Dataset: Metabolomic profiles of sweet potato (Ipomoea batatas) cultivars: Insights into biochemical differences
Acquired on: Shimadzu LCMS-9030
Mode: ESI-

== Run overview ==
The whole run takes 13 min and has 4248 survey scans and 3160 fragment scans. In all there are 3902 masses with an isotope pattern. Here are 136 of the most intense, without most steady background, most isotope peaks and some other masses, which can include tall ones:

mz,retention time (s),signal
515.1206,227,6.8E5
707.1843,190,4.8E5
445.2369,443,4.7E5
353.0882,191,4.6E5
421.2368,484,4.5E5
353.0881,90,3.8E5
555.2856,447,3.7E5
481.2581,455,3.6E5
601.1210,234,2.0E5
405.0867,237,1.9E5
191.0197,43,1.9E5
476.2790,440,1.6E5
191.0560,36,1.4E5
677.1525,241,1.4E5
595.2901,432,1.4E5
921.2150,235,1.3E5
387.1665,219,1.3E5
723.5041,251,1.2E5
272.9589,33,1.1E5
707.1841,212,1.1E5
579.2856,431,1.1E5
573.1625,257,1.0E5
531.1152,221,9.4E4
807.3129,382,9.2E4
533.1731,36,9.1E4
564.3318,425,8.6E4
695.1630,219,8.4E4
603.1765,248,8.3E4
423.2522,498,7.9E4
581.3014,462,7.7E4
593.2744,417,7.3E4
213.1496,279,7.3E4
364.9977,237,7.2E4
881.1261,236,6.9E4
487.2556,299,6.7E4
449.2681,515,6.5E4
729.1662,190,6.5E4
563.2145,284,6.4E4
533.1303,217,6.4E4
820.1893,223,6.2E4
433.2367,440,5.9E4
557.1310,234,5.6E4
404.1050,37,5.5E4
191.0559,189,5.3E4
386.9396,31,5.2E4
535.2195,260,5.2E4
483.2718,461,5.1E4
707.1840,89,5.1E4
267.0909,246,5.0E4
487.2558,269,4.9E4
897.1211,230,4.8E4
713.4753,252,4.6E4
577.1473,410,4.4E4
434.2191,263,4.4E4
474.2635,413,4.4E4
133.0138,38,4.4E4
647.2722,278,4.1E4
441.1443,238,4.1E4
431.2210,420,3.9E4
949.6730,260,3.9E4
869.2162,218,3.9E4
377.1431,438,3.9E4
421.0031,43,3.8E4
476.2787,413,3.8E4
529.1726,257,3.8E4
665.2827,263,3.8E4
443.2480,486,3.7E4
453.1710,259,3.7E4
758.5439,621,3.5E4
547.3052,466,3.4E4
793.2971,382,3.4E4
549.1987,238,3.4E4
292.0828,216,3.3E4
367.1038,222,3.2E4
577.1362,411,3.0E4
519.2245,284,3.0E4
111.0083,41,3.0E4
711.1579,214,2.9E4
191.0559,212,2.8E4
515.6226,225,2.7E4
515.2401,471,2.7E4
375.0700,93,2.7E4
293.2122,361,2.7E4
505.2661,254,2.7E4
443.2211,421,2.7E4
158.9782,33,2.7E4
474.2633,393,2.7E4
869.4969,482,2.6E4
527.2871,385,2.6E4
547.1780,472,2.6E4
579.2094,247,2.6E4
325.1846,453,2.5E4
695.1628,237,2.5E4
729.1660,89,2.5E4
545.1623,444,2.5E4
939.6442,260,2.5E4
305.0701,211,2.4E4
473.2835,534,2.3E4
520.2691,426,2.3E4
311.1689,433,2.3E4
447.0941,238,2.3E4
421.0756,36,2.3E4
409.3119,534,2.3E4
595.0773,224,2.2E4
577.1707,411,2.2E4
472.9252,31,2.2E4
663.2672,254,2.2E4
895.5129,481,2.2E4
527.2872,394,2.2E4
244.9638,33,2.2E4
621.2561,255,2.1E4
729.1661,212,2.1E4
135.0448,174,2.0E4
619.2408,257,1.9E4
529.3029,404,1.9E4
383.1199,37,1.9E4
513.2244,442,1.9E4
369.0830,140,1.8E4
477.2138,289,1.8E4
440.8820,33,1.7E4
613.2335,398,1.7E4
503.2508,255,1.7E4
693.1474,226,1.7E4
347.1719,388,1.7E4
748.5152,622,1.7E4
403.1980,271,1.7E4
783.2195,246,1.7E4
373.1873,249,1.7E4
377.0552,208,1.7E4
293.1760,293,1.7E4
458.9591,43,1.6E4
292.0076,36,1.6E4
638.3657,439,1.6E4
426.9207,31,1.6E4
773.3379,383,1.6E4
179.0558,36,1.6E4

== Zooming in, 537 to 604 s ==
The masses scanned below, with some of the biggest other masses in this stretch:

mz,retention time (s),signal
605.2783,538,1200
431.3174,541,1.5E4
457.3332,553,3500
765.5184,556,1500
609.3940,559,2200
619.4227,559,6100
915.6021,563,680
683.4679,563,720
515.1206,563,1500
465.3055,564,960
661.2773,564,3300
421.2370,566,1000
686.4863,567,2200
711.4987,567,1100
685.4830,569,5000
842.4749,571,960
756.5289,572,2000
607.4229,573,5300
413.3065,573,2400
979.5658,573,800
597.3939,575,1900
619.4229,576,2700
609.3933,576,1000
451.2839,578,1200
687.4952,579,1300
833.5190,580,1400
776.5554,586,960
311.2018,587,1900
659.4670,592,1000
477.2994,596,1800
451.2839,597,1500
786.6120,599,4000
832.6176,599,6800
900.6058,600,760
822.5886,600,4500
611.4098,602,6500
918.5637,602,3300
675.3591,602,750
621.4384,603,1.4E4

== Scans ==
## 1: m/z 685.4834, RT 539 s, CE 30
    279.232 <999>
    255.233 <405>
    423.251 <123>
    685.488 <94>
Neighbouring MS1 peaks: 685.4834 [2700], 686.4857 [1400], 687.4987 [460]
Ion C38H70O8P-, likely [M-H]- of C38H71O8P; structure open. Estimated probability 0.98. Class: Glycerophospholipids.
Structure candidates for C38H71O8P [M-H]-, most likely first:
- CCCCCC=CCC=CCCCCCCCC(=O)OCC(COP(=O)(O)OC)OC(=O)CCCCCCCCCCCCCCC (in silico): 0.13
- CCCCCCC=CCCCCCCCC(=O)OCC(COP(=O)(O)OC)OC(=O)CCCCCCCC=CCCCCCCCC: 0.11
- CCCCCCCC=CCCCCCCCC(=O)OCC(COP(=O)(O)OC)OC(=O)CCCCCCCC=CCCCCCCC: 0.04
- not listed: 0.72
Annotated peaks:
- m/z 685.488 C38H70O8P- (precursor)
- m/z 423.251 C20H40O7P-
- m/z 279.232 C18H31O2-
- m/z 255.233 C16H31O2-

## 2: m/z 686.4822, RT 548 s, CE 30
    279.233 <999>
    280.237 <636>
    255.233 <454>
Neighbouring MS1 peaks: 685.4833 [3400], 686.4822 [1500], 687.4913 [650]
[M-H]- of C38H71O8P; probably CCCCCC=CCC=CCCCCCCCC(=O)OC(COC(=O)CCCCCCCCCCCCCCC)COP(=O)(O)OC or a near isomer. Estimated probability 0.90. Class: Glycerophospholipids. What was isolated is the M+1 isotope of that ion.

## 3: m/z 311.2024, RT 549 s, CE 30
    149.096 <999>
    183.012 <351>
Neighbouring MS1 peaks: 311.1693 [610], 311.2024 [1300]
Ion C21H27O2-, likely [M-H]- of C21H28O2; structure open. Estimated probability 0.85. Class: Benzene and substituted derivatives. This scan alone may not settle the call.
Annotated peaks:
- m/z 149.096 C10H13O-

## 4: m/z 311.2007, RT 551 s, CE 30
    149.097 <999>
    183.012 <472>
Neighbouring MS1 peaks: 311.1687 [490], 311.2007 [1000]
Ion C21H27O2-, likely [M-H]- of C21H28O2; structure open. Estimated probability 0.78. Class: Benzene and substituted derivatives.
Structure candidates for C21H28O2 [M-H]-, most likely first:
- 2-[(3,5-diethyl-2-hydroxyphenyl)methyl]-4,6-diethylphenol, CCc1cc(CC)c(O)c(Cc2cc(CC)cc(CC)c2O)c1: 0.10
- Cc1cc(Cc2cc(C)c(C(C)C)cc2O)c(O)cc1C(C)C: 0.07
- 2-tert-butyl-6-[(3-tert-butyl-2-hydroxyphenyl)methyl]phenol, CC(C)(C)c1cccc(Cc2cccc(C(C)(C)C)c2O)c1O: 0.06
- 4-tert-butyl-2-[(5-tert-butyl-2-hydroxyphenyl)methyl]phenol, CC(C)(C)c1ccc(O)c(Cc2cc(C(C)(C)C)ccc2O)c1: 0.06
- not listed: 0.71
Annotated peaks:
- m/z 149.097 C10H13O-

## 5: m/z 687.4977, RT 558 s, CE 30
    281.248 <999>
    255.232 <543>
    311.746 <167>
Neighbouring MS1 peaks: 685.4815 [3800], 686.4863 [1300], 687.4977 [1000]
[M-H]- of C38H73O8P; probably CCCCCCCCC=CCCCCCCCC(=O)OC(COC(=O)CCCCCCCCCCCCCCC)COP(=O)(O)OC or a near isomer. Estimated probability 0.81. Class: Glycerophospholipids.
Structure candidates for C38H73O8P [M-H]-, most likely first:
- CCCCCCCCC=CCCCCCCCC(=O)OC(COC(=O)CCCCCCCCCCCCCCC)COP(=O)(O)OC: 0.43
- CCCCCCC=CCCCCCCCCCC(=O)OC(COC(=O)CCCCCCCCCCCCCCC)COP(=O)(O)OC: 0.22
- not listed: 0.35
Annotated peaks:
- m/z 281.248 C18H33O2-
- m/z 255.232 C16H31O2-

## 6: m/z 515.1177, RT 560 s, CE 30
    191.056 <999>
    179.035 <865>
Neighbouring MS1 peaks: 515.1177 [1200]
Isochlorogenic acid A, O=C(C=Cc1ccc(O)c(O)c1)OC1CC(O)(C(=O)O)CC(OC(=O)C=Cc2ccc(O)c(O)c2)C1O or a close isomer (C25H24O12, [M-H]-). Estimated probability 0.94.
Structure candidates for C25H24O12 [M-H]-, most likely first:
- Isochlorogenic acid A, O=C(C=Cc1ccc(O)c(O)c1)OC1CC(O)(C(=O)O)CC(OC(=O)C=Cc2ccc(O)c(O)c2)C1O: 0.32
- Cynarin, O=C(C=Cc1ccc(O)c(O)c1)OC1CC(OC(=O)C=Cc2ccc(O)c(O)c2)(C(=O)O)CC(O)C1O: 0.25
- 3,4-di-O-caffeoylquinic acid, O=C(C=Cc1ccc(O)c(O)c1)OC1CC(O)(C(=O)O)CC(O)C1OC(=O)C=Cc1ccc(O)c(O)c1: 0.19
- O=C(C=Cc1ccc(O)c(O)c1)OC1CC(OC(=O)C=Cc2ccc(O)c(O)c2)C(O)C(O)(C(=O)O)C1: 0.05
- 1,4-Dicaffeoylquinic acid, O=C(C=Cc1ccc(O)c(O)c1)OC1C(O)CC(OC(=O)C=Cc2ccc(O)c(O)c2)(C(=O)O)CC1O: 0.05
- not listed: 0.14
Annotated peaks:
- m/z 191.056 C7H11O6-
- m/z 179.035 C9H7O4-

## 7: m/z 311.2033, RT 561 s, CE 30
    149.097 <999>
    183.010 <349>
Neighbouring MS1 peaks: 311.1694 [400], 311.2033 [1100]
Ion C21H27O2-, likely [M-H]- of C21H28O2; structure open. Estimated probability 0.78. Class: Benzene and substituted derivatives.
Structure candidates for C21H28O2 [M-H]-, most likely first:
- 2-[(3,5-diethyl-2-hydroxyphenyl)methyl]-4,6-diethylphenol, CCc1cc(CC)c(O)c(Cc2cc(CC)cc(CC)c2O)c1: 0.10
- Cc1cc(Cc2cc(C)c(C(C)C)cc2O)c(O)cc1C(C)C: 0.07
- 2-tert-butyl-6-[(3-tert-butyl-2-hydroxyphenyl)methyl]phenol, CC(C)(C)c1cccc(Cc2cccc(C(C)(C)C)c2O)c1O: 0.06
- 4-tert-butyl-2-[(5-tert-butyl-2-hydroxyphenyl)methyl]phenol, CC(C)(C)c1ccc(O)c(Cc2cc(C(C)(C)C)ccc2O)c1: 0.06
- not listed: 0.71
Annotated peaks:
- m/z 149.097 C10H13O-

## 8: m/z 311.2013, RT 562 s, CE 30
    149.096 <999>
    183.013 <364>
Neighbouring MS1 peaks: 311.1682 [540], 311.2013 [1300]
Ion C21H27O2-, likely [M-H]- of C21H28O2; structure open. Estimated probability 0.78. Class: Benzene and substituted derivatives.
Structure candidates for C21H28O2 [M-H]-, most likely first:
- 2-[(3,5-diethyl-2-hydroxyphenyl)methyl]-4,6-diethylphenol, CCc1cc(CC)c(O)c(Cc2cc(CC)cc(CC)c2O)c1: 0.10
- Cc1cc(Cc2cc(C)c(C(C)C)cc2O)c(O)cc1C(C)C: 0.07
- 2-tert-butyl-6-[(3-tert-butyl-2-hydroxyphenyl)methyl]phenol, CC(C)(C)c1cccc(Cc2cccc(C(C)(C)C)c2O)c1O: 0.06
- 4-tert-butyl-2-[(5-tert-butyl-2-hydroxyphenyl)methyl]phenol, CC(C)(C)c1ccc(O)c(Cc2cc(C(C)(C)C)ccc2O)c1: 0.06
- not listed: 0.71
Annotated peaks:
- m/z 149.096 C10H13O-

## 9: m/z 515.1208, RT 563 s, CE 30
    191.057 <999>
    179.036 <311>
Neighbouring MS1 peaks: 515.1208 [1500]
The ion is C25H23O12-. This scan alone may not settle the call.

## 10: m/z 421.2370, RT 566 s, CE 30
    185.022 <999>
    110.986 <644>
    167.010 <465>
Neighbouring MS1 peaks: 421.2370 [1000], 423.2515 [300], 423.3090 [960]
Ion C20H38O7P-, likely [M-H]- of C20H39O7P; structure open. Estimated probability 0.82. Class: Glycerophospholipids.
Structure candidates for C20H39O7P [M-H]-, most likely first:
- CCCCCCC=CCCCCCCCC(=O)OCC(O)COP(=O)(O)OC (in silico): 0.16
- not listed: 0.84
Annotated peaks:
- m/z 185.022 C4H10O6P-
- m/z 167.010 C4H8O5P-
- m/z 110.986 CH4O4P-

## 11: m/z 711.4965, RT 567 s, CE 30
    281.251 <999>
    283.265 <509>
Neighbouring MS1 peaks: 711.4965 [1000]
The ion is C40H72O8P-. This scan alone may not settle the call.

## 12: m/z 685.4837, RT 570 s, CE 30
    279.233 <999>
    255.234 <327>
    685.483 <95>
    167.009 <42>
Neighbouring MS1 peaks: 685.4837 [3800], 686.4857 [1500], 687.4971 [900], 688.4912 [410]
CCCCCC=CCC=CCCCCCCCC(=O)OC(COC(=O)CCCCCCCCCCCCCCC)COP(=O)(O)OC or a close isomer (C38H71O8P, [M-H]-). Estimated probability 0.96. Class: Glycerophospholipids.
Structure candidates for C38H71O8P [M-H]-, most likely first:
- CCCCCC=CCC=CCCCCCCCC(=O)OC(COC(=O)CCCCCCCCCCCCCCC)COP(=O)(O)OC: 0.16
- CCCCCCCC=CCCCCCCCC(=O)OCC(COP(=O)(O)OC)OC(=O)CCCCCCCC=CCCCCCCC: 0.05
- CCCCCCC=CCC=CCCCCCCCC(=O)OC(COC(=O)CCCCCCCCCCCCCC)COP(=O)(O)OC: 0.04
- CCCCCC=CCC=CCCCCCCCC(=O)OCC(COP(=O)(O)OC)OC(=O)CCCCCCCCCCCCCCC (in silico): 0.03
- not listed: 0.72
Annotated peaks:
- m/z 685.483 C38H70O8P- (precursor)
- m/z 279.233 C18H31O2-

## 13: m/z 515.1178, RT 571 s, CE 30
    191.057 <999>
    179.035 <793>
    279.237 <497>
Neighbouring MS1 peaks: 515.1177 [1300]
Isochlorogenic acid A, O=C(C=Cc1ccc(O)c(O)c1)OC1CC(O)(C(=O)O)CC(OC(=O)C=Cc2ccc(O)c(O)c2)C1O or a close isomer (C25H24O12, [M-H]-). Estimated probability 0.94.
Structure candidates for C25H24O12 [M-H]-, most likely first:
- Isochlorogenic acid A, O=C(C=Cc1ccc(O)c(O)c1)OC1CC(O)(C(=O)O)CC(OC(=O)C=Cc2ccc(O)c(O)c2)C1O: 0.19
- Cynarin, O=C(C=Cc1ccc(O)c(O)c1)OC1CC(OC(=O)C=Cc2ccc(O)c(O)c2)(C(=O)O)CC(O)C1O: 0.19
- 3,4-di-O-caffeoylquinic acid, O=C(C=Cc1ccc(O)c(O)c1)OC1CC(O)(C(=O)O)CC(O)C1OC(=O)C=Cc1ccc(O)c(O)c1: 0.13
- O=C(C=Cc1ccc(O)c(O)c1)OC1CC(OC(=O)C=Cc2ccc(O)c(O)c2)C(O)C(O)(C(=O)O)C1: 0.06
- 1,4-Dicaffeoylquinic acid, O=C(C=Cc1ccc(O)c(O)c1)OC1C(O)CC(OC(=O)C=Cc2ccc(O)c(O)c2)(C(=O)O)CC1O: 0.05
- not listed: 0.38
Annotated peaks:
- m/z 191.057 C7H11O6-
- m/z 179.035 C9H7O4-

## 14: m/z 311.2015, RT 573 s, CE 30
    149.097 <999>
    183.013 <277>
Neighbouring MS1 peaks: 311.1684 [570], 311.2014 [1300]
Ion C21H27O2-, likely [M-H]- of C21H28O2; structure open. Estimated probability 0.78. Class: Benzene and substituted derivatives.
Structure candidates for C21H28O2 [M-H]-, most likely first:
- 2-[(3,5-diethyl-2-hydroxyphenyl)methyl]-4,6-diethylphenol, CCc1cc(CC)c(O)c(Cc2cc(CC)cc(CC)c2O)c1: 0.10
- Cc1cc(Cc2cc(C)c(C(C)C)cc2O)c(O)cc1C(C)C: 0.07
- 2-tert-butyl-6-[(3-tert-butyl-2-hydroxyphenyl)methyl]phenol, CC(C)(C)c1cccc(Cc2cccc(C(C)(C)C)c2O)c1O: 0.06
- 4-tert-butyl-2-[(5-tert-butyl-2-hydroxyphenyl)methyl]phenol, CC(C)(C)c1ccc(O)c(Cc2cc(C(C)(C)C)ccc2O)c1: 0.06
- not listed: 0.71
Annotated peaks:
- m/z 149.097 C10H13O-

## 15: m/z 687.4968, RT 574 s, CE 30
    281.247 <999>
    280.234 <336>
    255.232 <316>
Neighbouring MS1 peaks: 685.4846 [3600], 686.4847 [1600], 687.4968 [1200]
The ion is C38H72O8P-. This scan alone may not settle the call.

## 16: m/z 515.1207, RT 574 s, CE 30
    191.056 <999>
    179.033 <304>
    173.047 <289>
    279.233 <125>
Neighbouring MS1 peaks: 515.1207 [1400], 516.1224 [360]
Ion C25H23O12-, likely [M-H]- of C25H24O12; structure open. This scan alone may not settle the call. Estimated probability 0.93.
Structure candidates for C25H24O12 [M-H]-, most likely first:
- 3,4-di-O-caffeoylquinic acid, O=C(C=Cc1ccc(O)c(O)c1)OC1CC(O)(C(=O)O)CC(O)C1OC(=O)C=Cc1ccc(O)c(O)c1: 0.25
- Isochlorogenic acid A, O=C(C=Cc1ccc(O)c(O)c1)OC1CC(O)(C(=O)O)CC(OC(=O)C=Cc2ccc(O)c(O)c2)C1O: 0.20
- Cynarin, O=C(C=Cc1ccc(O)c(O)c1)OC1CC(OC(=O)C=Cc2ccc(O)c(O)c2)(C(=O)O)CC(O)C1O: 0.08
- O=C(C=Cc1ccc(O)c(O)c1)OC1CC(OC(=O)C=Cc2ccc(O)c(O)c2)C(O)C(O)(C(=O)O)C1: 0.08
- C=C(C(=O)OC1CC(O)(C(=O)O)CC(O)C1OC(=O)C(=C)c1ccc(O)c(O)c1)c1ccc(O)c(O)c1: 0.07
- not listed: 0.32
Annotated peaks:
- m/z 191.056 C7H11O6-

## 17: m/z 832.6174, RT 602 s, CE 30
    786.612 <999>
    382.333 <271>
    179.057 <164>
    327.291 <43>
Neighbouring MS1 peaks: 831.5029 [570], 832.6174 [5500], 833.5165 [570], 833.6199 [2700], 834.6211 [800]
The ion is C45H86NO12-. Estimated probability 1.00. Class: Fatty Acyls.
Annotated peaks:
- m/z 786.612 C44H84NO10- (loss of CH2O2)
- m/z 382.333 C23H44NO3-
- m/z 327.291 C20H39O3-

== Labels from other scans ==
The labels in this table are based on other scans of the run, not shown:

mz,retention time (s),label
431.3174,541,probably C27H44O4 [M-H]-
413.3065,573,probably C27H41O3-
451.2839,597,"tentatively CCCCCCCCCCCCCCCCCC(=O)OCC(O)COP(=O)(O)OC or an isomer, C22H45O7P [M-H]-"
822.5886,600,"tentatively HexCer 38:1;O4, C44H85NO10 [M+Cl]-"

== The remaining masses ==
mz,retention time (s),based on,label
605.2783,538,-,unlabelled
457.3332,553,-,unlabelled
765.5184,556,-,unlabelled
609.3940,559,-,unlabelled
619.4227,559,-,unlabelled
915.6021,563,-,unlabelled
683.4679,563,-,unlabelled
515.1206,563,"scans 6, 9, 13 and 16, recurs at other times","Isochlorogenic acid A or an isomer, C25H24O12 [M-H]- (perhaps background, or a peak's tail)"
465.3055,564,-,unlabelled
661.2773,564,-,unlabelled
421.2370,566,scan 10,probably C20H39O7P [M-H]-
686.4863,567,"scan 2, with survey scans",probably an isotope peak of 685.4830
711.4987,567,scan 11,probably C40H72O8P-
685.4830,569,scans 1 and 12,"CCCCCC=CCC=CCCCCCCCC(=O)OC(COC(=O)CCCCCCCCCCCCCCC)COP(=O)(O)OC or an isomer, C38H71O8P [M-H]-"
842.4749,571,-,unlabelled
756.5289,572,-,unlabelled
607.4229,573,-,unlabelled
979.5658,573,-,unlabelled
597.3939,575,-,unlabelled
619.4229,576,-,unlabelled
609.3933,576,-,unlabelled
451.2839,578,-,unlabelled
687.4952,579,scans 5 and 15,"likely CCCCCCCCC=CCCCCCCCC(=O)OC(COC(=O)CCCCCCCCCCCCCCC)COP(=O)(O)OC or an isomer, C38H73O8P [M-H]-"
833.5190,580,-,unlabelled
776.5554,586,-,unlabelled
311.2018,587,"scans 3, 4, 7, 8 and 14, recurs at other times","probably C21H28O2 [M-H]- (perhaps background, or a peak's tail)"
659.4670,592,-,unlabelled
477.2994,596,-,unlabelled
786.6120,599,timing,probably [M-H]- of the molecule that gives 822.5886 (tentatively HexCer 38:1;O4)
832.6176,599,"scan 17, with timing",probably [M+HCOO]- of the molecule that gives 822.5886 (tentatively HexCer 38:1;O4)
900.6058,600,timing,probably [M+CF3COO]- of the molecule that gives 822.5886 (tentatively HexCer 38:1;O4)
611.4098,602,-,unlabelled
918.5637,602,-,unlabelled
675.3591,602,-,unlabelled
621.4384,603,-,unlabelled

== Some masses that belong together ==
- At 600 s, 4 masses probably come from one molecule, tentatively HexCer 38:1;O4 (C44H85NO10): 822.5886 [M+Cl]-, 786.6120 [M-H]-, 832.6176 [M+HCOO]- and 900.6058 [M+CF3COO]-.